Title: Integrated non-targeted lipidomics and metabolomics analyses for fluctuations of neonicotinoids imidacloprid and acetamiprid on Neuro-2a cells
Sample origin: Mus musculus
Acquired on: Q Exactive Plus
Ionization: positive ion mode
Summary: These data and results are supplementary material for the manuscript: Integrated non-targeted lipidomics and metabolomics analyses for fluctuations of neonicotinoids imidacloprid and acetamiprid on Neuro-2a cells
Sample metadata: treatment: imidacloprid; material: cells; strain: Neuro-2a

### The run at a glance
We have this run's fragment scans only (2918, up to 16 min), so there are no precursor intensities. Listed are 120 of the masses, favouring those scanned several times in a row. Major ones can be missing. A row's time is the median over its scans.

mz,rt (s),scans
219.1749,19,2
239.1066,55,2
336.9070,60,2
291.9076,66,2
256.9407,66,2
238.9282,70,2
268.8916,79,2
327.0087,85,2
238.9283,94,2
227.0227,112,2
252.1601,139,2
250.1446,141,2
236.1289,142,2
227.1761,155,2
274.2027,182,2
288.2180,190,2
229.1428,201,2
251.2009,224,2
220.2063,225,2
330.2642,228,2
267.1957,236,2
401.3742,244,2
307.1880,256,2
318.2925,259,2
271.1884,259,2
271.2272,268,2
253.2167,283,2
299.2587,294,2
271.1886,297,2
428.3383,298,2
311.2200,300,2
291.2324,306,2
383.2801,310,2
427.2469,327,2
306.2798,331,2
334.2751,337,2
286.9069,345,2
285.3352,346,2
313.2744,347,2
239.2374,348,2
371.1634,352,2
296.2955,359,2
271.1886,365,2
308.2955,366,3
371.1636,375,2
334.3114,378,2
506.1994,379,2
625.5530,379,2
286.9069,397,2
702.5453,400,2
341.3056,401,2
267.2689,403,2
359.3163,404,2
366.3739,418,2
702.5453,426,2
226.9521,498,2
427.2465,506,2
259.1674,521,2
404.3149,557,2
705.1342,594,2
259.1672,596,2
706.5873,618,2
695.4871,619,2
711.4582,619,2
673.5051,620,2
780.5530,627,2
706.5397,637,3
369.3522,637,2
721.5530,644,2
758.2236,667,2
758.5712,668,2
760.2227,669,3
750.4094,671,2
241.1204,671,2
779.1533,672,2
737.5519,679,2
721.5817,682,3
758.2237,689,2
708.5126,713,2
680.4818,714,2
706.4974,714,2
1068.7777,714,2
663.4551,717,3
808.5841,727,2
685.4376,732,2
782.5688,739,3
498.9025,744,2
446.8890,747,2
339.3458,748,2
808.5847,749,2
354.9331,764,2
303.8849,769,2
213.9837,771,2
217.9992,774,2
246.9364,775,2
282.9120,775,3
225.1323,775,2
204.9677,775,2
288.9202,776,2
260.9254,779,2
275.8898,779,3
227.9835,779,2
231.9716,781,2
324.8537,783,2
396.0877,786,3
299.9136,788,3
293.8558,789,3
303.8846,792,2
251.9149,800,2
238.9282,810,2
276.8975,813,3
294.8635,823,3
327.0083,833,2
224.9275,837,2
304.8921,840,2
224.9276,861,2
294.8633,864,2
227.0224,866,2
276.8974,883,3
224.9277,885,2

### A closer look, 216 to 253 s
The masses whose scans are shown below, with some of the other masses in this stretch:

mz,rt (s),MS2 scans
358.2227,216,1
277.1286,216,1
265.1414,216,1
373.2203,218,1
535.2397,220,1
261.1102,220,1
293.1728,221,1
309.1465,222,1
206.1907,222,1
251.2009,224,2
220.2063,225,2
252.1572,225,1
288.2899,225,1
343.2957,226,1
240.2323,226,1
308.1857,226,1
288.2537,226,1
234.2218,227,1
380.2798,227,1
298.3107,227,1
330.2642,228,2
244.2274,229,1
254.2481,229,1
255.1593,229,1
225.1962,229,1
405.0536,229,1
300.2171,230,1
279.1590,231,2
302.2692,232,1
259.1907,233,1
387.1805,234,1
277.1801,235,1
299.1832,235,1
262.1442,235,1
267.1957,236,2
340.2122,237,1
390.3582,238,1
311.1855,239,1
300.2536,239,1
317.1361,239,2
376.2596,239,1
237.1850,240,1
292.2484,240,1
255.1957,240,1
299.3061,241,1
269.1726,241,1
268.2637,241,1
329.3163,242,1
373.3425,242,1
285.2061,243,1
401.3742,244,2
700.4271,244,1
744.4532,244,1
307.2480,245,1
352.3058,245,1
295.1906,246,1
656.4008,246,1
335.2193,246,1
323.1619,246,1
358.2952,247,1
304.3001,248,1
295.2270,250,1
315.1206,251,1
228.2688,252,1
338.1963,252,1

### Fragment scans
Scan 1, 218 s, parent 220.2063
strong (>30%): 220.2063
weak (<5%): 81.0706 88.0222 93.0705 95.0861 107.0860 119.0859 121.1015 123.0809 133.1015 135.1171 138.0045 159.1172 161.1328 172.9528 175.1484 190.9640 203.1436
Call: Best ion formula, uncertain: C15H26N+.

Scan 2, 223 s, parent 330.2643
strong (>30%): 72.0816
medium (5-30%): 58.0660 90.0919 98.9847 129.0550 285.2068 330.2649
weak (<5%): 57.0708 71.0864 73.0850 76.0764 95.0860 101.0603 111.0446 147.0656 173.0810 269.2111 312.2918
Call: Best ion formula, uncertain: C18H36NO4+.
Peak assignments:
330.2649 precursor
285.2068 C16H29O4+ (C2H7N lost)
173.0810 C8H13O4+ (C10H23N lost)
129.0550 C6H9O3+
90.0919 C4H12NO+
72.0816 C4H10N+
58.0660 C3H8N+

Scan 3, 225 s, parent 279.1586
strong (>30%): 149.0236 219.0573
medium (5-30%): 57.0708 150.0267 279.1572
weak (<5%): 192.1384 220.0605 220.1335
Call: [M+H]+ of C16H22O4; a weak lead is Dibutyl phthalate, CCCCOC(=O)c1ccccc1C(=O)OCCCC or something close to it. Class: Benzene and substituted derivatives. This scan alone may not settle the call.
Peak assignments:
279.1572 precursor
149.0236 C8H5O3+ (C8H18O lost)
57.0708 C4H9+

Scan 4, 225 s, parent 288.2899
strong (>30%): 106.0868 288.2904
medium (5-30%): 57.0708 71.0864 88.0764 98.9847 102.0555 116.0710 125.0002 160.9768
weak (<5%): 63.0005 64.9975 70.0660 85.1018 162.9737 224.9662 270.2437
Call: Composition C17H38NO2+; not identified further.
Peak assignments:
288.2904 precursor
85.1018 C6H13+
71.0864 C5H11+
57.0708 C4H9+

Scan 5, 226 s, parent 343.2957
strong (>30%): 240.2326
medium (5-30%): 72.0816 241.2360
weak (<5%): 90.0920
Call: Composition C19H39N2O3+; not identified further. Class: Carboxylic acids and derivatives.
Peak assignments:
240.2326 C15H30NO+ (C4H9NO2 lost)
90.0920 C4H12NO+
72.0816 C4H10N+

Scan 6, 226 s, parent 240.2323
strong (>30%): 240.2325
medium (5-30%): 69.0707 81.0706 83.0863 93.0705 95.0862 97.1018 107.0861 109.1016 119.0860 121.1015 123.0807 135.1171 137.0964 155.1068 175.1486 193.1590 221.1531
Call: Composition C15H30NO+; not identified further. May be an in-source fragment.
Peak assignments:
240.2325 precursor
123.0807 C8H11O+
121.1015 C9H13+
119.0860 C9H11+
109.1016 C8H13+ (C7H17NO lost)
107.0861 C8H11+
97.1018 C7H13+ (C8H17NO lost)
95.0862 C7H11+ (C8H19NO lost)
93.0705 C7H9+
83.0863 C6H11+ (C9H19NO lost)
81.0706 C6H9+ (C9H21NO lost)
69.0707 C5H9+ (C10H21NO lost)

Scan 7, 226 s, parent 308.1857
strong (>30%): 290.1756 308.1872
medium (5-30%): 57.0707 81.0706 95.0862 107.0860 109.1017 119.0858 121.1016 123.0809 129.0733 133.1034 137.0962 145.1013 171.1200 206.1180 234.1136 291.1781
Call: Best ion formula, uncertain: C17H26NO4+.
Peak assignments:
308.1872 precursor
290.1756 C17H24NO3+ (H2O lost)
234.1136 C13H16NO3+ (C4H10O lost)
206.1180 C12H16NO2+ (C5H10O2 lost)
145.1013 C11H13+ (C6H13NO4 lost)
137.0962 C9H13O+ (C8H13NO3 lost)
123.0809 C8H11O+ (C9H15NO3 lost)
121.1016 C9H13+ (C8H13NO4 lost)
119.0858 C9H11+ (C8H15NO4 lost)
109.1017 C8H13+ (C9H13NO4 lost)
107.0860 C8H11+
95.0862 C7H11+
81.0706 C6H9+
57.0707 C4H9+

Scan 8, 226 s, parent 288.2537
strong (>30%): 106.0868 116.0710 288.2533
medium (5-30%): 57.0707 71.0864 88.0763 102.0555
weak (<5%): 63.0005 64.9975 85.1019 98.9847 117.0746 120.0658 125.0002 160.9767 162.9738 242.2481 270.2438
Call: Likely formula C16H33NO3 ([M+H]+, ion C16H34NO3+). Class: Carboxylic acids and derivatives.
Peak assignments:
288.2533 precursor
270.2438 C16H32NO2+ (H2O lost)
242.2481 C15H32NO+ (CH2O2 lost)
120.0658 C4H10NO3+ (C12H24 lost)
116.0710 C5H10NO2+ (C11H24O lost)
106.0868 C4H12NO2+ (C12H22O lost)
102.0555 C4H8NO2+ (C12H26O lost)
88.0763 C4H10NO+
85.1019 C6H13+
71.0864 C5H11+
57.0707 C4H9+

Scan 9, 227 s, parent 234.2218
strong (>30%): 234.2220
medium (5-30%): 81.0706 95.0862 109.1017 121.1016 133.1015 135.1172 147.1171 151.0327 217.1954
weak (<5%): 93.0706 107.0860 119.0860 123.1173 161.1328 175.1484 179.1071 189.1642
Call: Composition C16H28N+; not identified further.
Peak assignments:
234.2220 precursor
217.1954 C16H25+ (NH3 lost)
189.1642 C14H21+ (C2H7N lost)
175.1484 C13H19+ (C3H9N lost)
161.1328 C12H17+ (C4H11N lost)
147.1171 C11H15+ (C5H13N lost)
135.1172 C10H15+ (C6H13N lost)
133.1015 C10H13+ (C6H15N lost)
123.1173 C9H15+ (C7H13N lost)
121.1016 C9H13+ (C7H15N lost)
119.0860 C9H11+ (C7H17N lost)
109.1017 C8H13+ (C8H15N lost)
107.0860 C8H11+ (C8H17N lost)
95.0862 C7H11+ (C9H17N lost)
93.0706 C7H9+ (C9H19N lost)
81.0706 C6H9+ (C10H19N lost)

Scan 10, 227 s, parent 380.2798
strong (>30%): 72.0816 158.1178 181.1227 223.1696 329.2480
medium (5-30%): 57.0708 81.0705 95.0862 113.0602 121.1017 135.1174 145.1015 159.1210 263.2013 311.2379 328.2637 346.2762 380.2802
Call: Composition C22H38NO4+; not identified further.
Peak assignments:
380.2802 precursor
263.2013 C17H27O2+ (C5H11NO2 lost)
223.1696 C14H23O2+ (C8H15NO2 lost)
181.1227 C11H17O2+ (C11H21NO2 lost)
158.1178 C8H16NO2+
145.1015 C11H13+
135.1174 C10H15+
121.1017 C9H13+
113.0602 C6H9O2+
95.0862 C7H11+
81.0705 C6H9+
72.0816 C4H10N+
57.0708 C4H9+

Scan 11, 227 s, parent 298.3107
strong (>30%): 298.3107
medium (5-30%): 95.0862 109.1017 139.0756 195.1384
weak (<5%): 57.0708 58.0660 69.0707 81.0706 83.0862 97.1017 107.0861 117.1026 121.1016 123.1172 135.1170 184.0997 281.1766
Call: Best ion formula, uncertain: C19H40NO+. This scan alone may not settle the call.
Peak assignments:
298.3107 precursor
135.1170 C10H15+
123.1172 C9H15+
121.1016 C9H13+
109.1017 C8H13+
107.0861 C8H11+
97.1017 C7H13+
95.0862 C7H11+
83.0862 C6H11+
81.0706 C6H9+
69.0707 C5H9+
58.0660 C3H8N+
57.0708 C4H9+

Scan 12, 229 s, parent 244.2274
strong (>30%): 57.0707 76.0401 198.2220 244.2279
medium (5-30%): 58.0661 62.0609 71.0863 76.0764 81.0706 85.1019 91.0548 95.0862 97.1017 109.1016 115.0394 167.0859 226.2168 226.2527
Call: Likely formula C14H29NO2 ([M+H]+, ion C14H30NO2+). Class: Carboxylic acids and derivatives.
Peak assignments:
244.2279 precursor
226.2168 C14H28NO+ (H2O lost)
198.2220 C13H28N+ (CH2O2 lost)
109.1016 C8H13+
97.1017 C7H13+ (C7H17NO2 lost)
95.0862 C7H11+
91.0548 C7H7+
85.1019 C6H13+ (C8H17NO2 lost)
81.0706 C6H9+
76.0764 C3H10NO+ (C11H20O lost)
76.0401 C2H6NO2+ (C12H24 lost)
71.0863 C5H11+ (C9H19NO2 lost)
62.0609 C2H8NO+ (C12H22O lost)
58.0661 C3H8N+ (C11H22O2 lost)
57.0707 C4H9+ (C10H21NO2 lost)

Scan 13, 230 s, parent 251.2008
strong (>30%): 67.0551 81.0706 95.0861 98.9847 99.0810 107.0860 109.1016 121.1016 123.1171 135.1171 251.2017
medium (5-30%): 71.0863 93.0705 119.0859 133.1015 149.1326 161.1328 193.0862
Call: Composition C16H27O2+; not identified further. Class: Fatty Acyls.
Peak assignments:
251.2017 precursor
161.1328 C12H17+ (C4H10O2 lost)
149.1326 C11H17+ (C5H10O2 lost)
135.1171 C10H15+ (C6H12O2 lost)
133.1015 C10H13+ (C6H14O2 lost)
123.1171 C9H15+ (C7H12O2 lost)
121.1016 C9H13+ (C7H14O2 lost)
119.0859 C9H11+ (C7H16O2 lost)
109.1016 C8H13+ (C8H14O2 lost)
107.0860 C8H11+ (C8H16O2 lost)
99.0810 C6H11O+ (C10H16O lost)
95.0861 C7H11+ (C9H16O2 lost)
93.0705 C7H9+ (C9H18O2 lost)
81.0706 C6H9+ (C10H18O2 lost)
71.0863 C5H11+ (C11H16O2 lost)
67.0551 C5H7+ (C11H20O2 lost)

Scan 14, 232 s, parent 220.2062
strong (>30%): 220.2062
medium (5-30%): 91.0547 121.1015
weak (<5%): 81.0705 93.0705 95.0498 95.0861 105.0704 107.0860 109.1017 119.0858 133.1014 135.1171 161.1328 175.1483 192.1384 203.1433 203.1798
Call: Composition C15H26N+; not identified further.
Peak assignments:
220.2062 precursor
203.1798 C15H23+ (NH3 lost)
175.1483 C13H19+ (C2H7N lost)
161.1328 C12H17+ (C3H9N lost)
135.1171 C10H15+ (C5H11N lost)
133.1014 C10H13+ (C5H13N lost)
121.1015 C9H13+ (C6H13N lost)
119.0858 C9H11+ (C6H15N lost)
109.1017 C8H13+ (C7H13N lost)
107.0860 C8H11+ (C7H15N lost)
105.0704 C8H9+ (C7H17N lost)
95.0861 C7H11+ (C8H15N lost)
93.0705 C7H9+ (C8H17N lost)
91.0547 C7H7+ (C8H19N lost)
81.0705 C6H9+ (C9H17N lost)

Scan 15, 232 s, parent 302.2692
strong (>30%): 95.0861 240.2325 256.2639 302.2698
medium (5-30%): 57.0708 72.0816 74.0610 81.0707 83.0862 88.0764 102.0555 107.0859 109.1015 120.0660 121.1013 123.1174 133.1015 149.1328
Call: Best ion formula, uncertain: C17H36NO3+.
Peak assignments:
302.2698 precursor
256.2639 C16H34NO+ (CH2O2 lost)
240.2325 C15H30NO+ (C2H6O2 lost)
149.1328 C11H17+
133.1015 C10H13+
123.1174 C9H15+
121.1013 C9H13+
120.0660 C4H10NO3+ (C13H26 lost)
109.1015 C8H13+
107.0859 C8H11+
102.0555 C4H8NO2+
95.0861 C7H11+
88.0764 C4H10NO+
83.0862 C6H11+
81.0707 C6H9+
74.0610 C3H8NO+
72.0816 C4H10N+
57.0708 C4H9+

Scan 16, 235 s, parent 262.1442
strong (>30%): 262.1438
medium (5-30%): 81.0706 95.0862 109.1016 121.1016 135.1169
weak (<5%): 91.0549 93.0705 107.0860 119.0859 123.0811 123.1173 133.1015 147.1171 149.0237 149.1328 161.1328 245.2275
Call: Composition C15H20NO3+; not identified further.
Peak assignments:
262.1438 precursor
161.1328 C12H17+ (C3H3NO3 lost)
149.1328 C11H17+ (C4H3NO3 lost)
149.0237 C8H5O3+ (C7H15N lost)
147.1171 C11H15+ (C4H5NO3 lost)
135.1169 C10H15+ (C5H5NO3 lost)
133.1015 C10H13+ (C5H7NO3 lost)
123.1173 C9H15+ (C6H5NO3 lost)
123.0811 C8H11O+ (C7H9NO2 lost)
121.1016 C9H13+ (C6H7NO3 lost)
119.0859 C9H11+ (C6H9NO3 lost)
109.1016 C8H13+ (C7H7NO3 lost)
107.0860 C8H11+ (C7H9NO3 lost)
95.0862 C7H11+ (C8H9NO3 lost)
93.0705 C7H9+ (C8H11NO3 lost)
91.0549 C7H7+ (C8H13NO3 lost)
81.0706 C6H9+ (C9H11NO3 lost)

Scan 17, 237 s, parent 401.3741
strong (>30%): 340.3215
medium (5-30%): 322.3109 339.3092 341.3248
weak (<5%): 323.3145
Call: [M+H]+ of C23H48N2O3; a weak lead is CCCCCCC(O)CCCCCCCCCCC(=O)NCCC[N+](C)(C)[O-] or something close to it. Class: Fatty Acyls.
Peak assignments:
340.3215 C21H42NO2+ (C2H7NO lost)
322.3109 C21H40NO+

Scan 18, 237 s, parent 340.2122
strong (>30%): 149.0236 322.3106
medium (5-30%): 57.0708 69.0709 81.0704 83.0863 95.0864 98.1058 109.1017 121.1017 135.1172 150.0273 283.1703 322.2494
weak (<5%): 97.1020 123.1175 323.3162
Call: Best ion formula, uncertain: C18H30NO5+. This spectrum alone may not be enough to confirm it.
Peak assignments:
149.0236 C8H5O3+
135.1172 C10H15+
123.1175 C9H15+
121.1017 C9H13+
109.1017 C8H13+
97.1020 C7H13+
95.0864 C7H11+
83.0863 C6H11+
81.0704 C6H9+
69.0709 C5H9+
57.0708 C4H9+

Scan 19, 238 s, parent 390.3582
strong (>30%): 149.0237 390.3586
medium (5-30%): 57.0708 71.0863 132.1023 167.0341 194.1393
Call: Likely formula C22H48NO4 ([M]+, ion C22H48NO4+).

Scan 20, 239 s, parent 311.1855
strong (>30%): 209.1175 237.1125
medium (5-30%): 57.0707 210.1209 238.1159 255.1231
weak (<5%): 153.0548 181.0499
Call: Likely formula C17H26O5 ([M+H]+, ion C17H27O5+).
Peak assignments:
255.1231 C13H19O5+ (C4H8 lost)
237.1125 C13H17O4+ (C4H10O lost)
209.1175 C12H17O3+ (C5H10O2 lost)
181.0499 C9H9O4+ (C8H18O lost)
57.0707 C4H9+

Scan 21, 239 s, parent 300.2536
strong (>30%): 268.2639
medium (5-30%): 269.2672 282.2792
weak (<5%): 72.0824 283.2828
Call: Best ion formula, uncertain: C17H34NO3+.

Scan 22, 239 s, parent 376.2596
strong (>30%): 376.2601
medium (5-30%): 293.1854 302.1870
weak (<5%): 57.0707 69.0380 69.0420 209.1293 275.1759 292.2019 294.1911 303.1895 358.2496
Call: [M+H]+ of C21H33N3O3, probably CC(C)(C)C(=O)Nc1cc(NC(=O)C(C)(C)C)cc(NC(=O)C(C)(C)C)c1. Class: Benzene and substituted derivatives.
Peak assignments:
376.2601 precursor
358.2496 C21H32N3O2+ (H2O lost)
302.1870 C17H24N3O2+ (C4H10O lost)
275.1759 C16H23N2O2+ (C5H11NO lost)
209.1293 C11H17N2O2+ (C10H17NO lost)
57.0707 C4H9+
Candidates for C21H33N3O3 [M+H]+, with the chance of each:
CC(C)(C)C(=O)Nc1cc(NC(=O)C(C)(C)C)cc(NC(=O)C(C)(C)C)c1 (76%)
none of these (24%)

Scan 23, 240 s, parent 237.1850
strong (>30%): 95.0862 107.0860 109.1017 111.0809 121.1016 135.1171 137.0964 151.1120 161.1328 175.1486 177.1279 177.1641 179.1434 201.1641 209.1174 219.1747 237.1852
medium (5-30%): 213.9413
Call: Composition C15H25O2+; not identified further. Class: Prenol lipids.
Peak assignments:
237.1852 precursor
219.1747 C15H23O+ (H2O lost)
201.1641 C15H21+ (2 H2O lost)
179.1434 C12H19O+ (C3H6O lost)
177.1641 C13H21+ (C2H4O2 lost)
177.1279 C12H17O+ (C3H8O lost)
175.1486 C13H19+ (C2H6O2 lost)
161.1328 C12H17+ (C3H8O2 lost)
151.1120 C10H15O+ (C5H10O lost)
137.0964 C9H13O+ (C6H12O lost)
135.1171 C10H15+ (C5H10O2 lost)
121.1016 C9H13+ (C6H12O2 lost)
111.0809 C7H11O+ (C8H14O lost)
109.1017 C8H13+ (C7H12O2 lost)
107.0860 C8H11+ (C7H14O2 lost)
95.0862 C7H11+ (C8H14O2 lost)

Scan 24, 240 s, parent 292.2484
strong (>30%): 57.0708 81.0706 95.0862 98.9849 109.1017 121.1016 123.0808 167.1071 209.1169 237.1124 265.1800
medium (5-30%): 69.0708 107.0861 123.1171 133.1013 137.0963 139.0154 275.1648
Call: Small ions: 81.0706 C6H9+, 69.0708 C5H9+, 57.0708 C4H9+. Formula: undetermined. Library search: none.

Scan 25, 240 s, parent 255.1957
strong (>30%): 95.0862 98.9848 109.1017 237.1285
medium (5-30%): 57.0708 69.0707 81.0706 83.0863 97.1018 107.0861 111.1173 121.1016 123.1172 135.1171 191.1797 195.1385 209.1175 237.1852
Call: Composition C15H27O3+; not identified further.
Peak assignments:
237.1852 C15H25O2+ (H2O lost)
195.1385 C12H19O2+ (C3H8O lost)
191.1797 C14H23+ (CH2O2 + H2O lost)
135.1171 C10H15+ (C5H12O3 lost)
123.1172 C9H15+ (C6H12O3 lost)
121.1016 C9H13+ (C6H14O3 lost)
111.1173 C8H15+ (C7H12O3 lost)
109.1017 C8H13+ (C7H14O3 lost)
107.0861 C8H11+ (C7H16O3 lost)
97.1018 C7H13+ (C8H14O3 lost)
95.0862 C7H11+ (C8H16O3 lost)
83.0863 C6H11+ (C9H16O3 lost)
81.0706 C6H9+ (C9H18O3 lost)
69.0707 C5H9+ (C10H18O3 lost)
57.0708 C4H9+ (C11H18O3 lost)
Candidates for C15H26O3 [M+H]+, with the chance of each:
6-Acetoxydihydrotheaspirane, CC(=O)OC1(C)CCCC(C)(C)C12CCC(C)O2 (9%)
oxacyclohexadecane-2,12-dione, O=C1CCCCCCCCCC(=O)OCCCC1 (5%)
Oxacyclohexadecane-2,13-dione, O=C1CCCCCCCCCCC(=O)OCCC1 (4%)
none of these (82%)

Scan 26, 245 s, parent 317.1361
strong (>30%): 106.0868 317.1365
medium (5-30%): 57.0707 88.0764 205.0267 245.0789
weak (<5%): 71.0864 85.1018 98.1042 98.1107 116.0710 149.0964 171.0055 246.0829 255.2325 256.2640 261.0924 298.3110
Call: Best ion formula, uncertain: C16H22NaO5+.

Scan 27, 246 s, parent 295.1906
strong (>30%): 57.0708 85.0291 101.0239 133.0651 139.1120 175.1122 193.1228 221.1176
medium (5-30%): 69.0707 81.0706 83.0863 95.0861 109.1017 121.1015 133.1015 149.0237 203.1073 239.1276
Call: Composition C17H27O4+; not identified further.
Peak assignments:
221.1176 C13H17O3+ (C4H10O lost)
193.1228 C12H17O2+ (C5H10O2 lost)
175.1122 C12H15O+ (C5H12O3 lost)
149.0237 C8H5O3+
139.1120 C9H15O+ (C8H12O3 lost)
133.1015 C10H13+ (C7H14O4 lost)
133.0651 C9H9O+ (C8H18O3 lost)
121.1015 C9H13+ (C8H14O4 lost)
109.1017 C8H13+ (C9H14O4 lost)
101.0239 C4H5O3+ (C13H22O lost)
95.0861 C7H11+
85.0291 C4H5O2+
83.0863 C6H11+
81.0706 C6H9+
69.0707 C5H9+
57.0708 C4H9+

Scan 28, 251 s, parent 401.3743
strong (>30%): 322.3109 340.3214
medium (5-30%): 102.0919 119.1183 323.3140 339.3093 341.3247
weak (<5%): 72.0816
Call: [M+H]+ of C23H48N2O3; a weak lead is CCCCCCC(O)CCCCCCCCCCC(=O)NCCC[N+](C)(C)[O-] or something close to it. Class: Fatty Acyls.
Peak assignments:
340.3214 C21H42NO2+ (C2H7NO lost)
322.3109 C21H40NO+
119.1183 C5H15N2O+
102.0919 C5H12NO+

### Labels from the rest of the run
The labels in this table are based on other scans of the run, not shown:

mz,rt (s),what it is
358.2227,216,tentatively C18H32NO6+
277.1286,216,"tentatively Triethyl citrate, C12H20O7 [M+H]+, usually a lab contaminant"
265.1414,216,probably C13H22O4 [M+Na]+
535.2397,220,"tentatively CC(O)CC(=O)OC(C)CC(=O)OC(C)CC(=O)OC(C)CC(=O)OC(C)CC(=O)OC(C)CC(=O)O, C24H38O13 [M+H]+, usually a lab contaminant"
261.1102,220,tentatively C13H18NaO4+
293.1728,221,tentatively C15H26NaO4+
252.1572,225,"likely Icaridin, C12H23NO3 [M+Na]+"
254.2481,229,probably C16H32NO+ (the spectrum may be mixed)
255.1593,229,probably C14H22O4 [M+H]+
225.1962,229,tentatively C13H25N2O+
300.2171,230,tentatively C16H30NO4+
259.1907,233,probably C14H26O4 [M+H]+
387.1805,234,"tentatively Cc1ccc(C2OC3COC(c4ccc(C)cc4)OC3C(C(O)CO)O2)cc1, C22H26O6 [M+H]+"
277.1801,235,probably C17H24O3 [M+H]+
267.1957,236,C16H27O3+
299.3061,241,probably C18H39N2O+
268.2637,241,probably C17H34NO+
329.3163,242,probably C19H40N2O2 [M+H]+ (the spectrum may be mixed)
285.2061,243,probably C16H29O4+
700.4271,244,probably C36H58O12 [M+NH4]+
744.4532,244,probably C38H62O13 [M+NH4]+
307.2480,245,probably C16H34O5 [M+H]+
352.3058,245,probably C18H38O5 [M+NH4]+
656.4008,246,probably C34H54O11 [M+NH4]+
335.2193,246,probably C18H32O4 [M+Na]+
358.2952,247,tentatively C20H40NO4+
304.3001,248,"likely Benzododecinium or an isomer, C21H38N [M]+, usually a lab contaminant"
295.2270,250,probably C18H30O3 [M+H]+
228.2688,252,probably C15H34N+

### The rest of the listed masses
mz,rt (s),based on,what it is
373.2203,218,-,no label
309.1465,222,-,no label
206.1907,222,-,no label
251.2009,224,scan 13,C16H27O2+
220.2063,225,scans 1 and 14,tentatively C15H26N+
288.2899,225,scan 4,C17H38NO2+
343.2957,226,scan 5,C19H39N2O3+
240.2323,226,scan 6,C15H30NO+
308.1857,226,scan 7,tentatively C17H26NO4+
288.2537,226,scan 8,probably C16H33NO3 [M+H]+
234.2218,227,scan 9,C16H28N+
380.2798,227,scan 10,C22H38NO4+
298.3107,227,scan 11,tentatively C19H40NO+
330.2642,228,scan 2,tentatively C18H36NO4+
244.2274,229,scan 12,probably C14H29NO2 [M+H]+
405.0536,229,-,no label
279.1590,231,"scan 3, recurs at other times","tentatively Dibutyl phthalate or an isomer, C16H22O4 [M+H]+, usually a lab contaminant (perhaps background, or a peak's tail)"
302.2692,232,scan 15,tentatively C17H36NO3+
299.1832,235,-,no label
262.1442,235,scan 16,C15H20NO3+
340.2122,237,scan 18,tentatively C18H30NO5+
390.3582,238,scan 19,probably C22H48NO4 [M]+
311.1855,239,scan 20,probably C17H26O5 [M+H]+
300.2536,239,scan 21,tentatively C17H34NO3+
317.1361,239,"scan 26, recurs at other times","tentatively C16H22NaO5+ (perhaps background, or a peak's tail)"
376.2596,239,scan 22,"likely CC(C)(C)C(=O)Nc1cc(NC(=O)C(C)(C)C)cc(NC(=O)C(C)(C)C)c1, C21H33N3O3 [M+H]+, usually a lab contaminant"
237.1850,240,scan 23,C15H25O2+
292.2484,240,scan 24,no label
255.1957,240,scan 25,C15H27O3+
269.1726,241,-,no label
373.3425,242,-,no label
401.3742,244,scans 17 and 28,"tentatively CCCCCCC(O)CCCCCCCCCCC(=O)NCCC[N+](C)(C)[O-] or an isomer, C23H48N2O3 [M+H]+"
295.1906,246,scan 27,C17H27O4+
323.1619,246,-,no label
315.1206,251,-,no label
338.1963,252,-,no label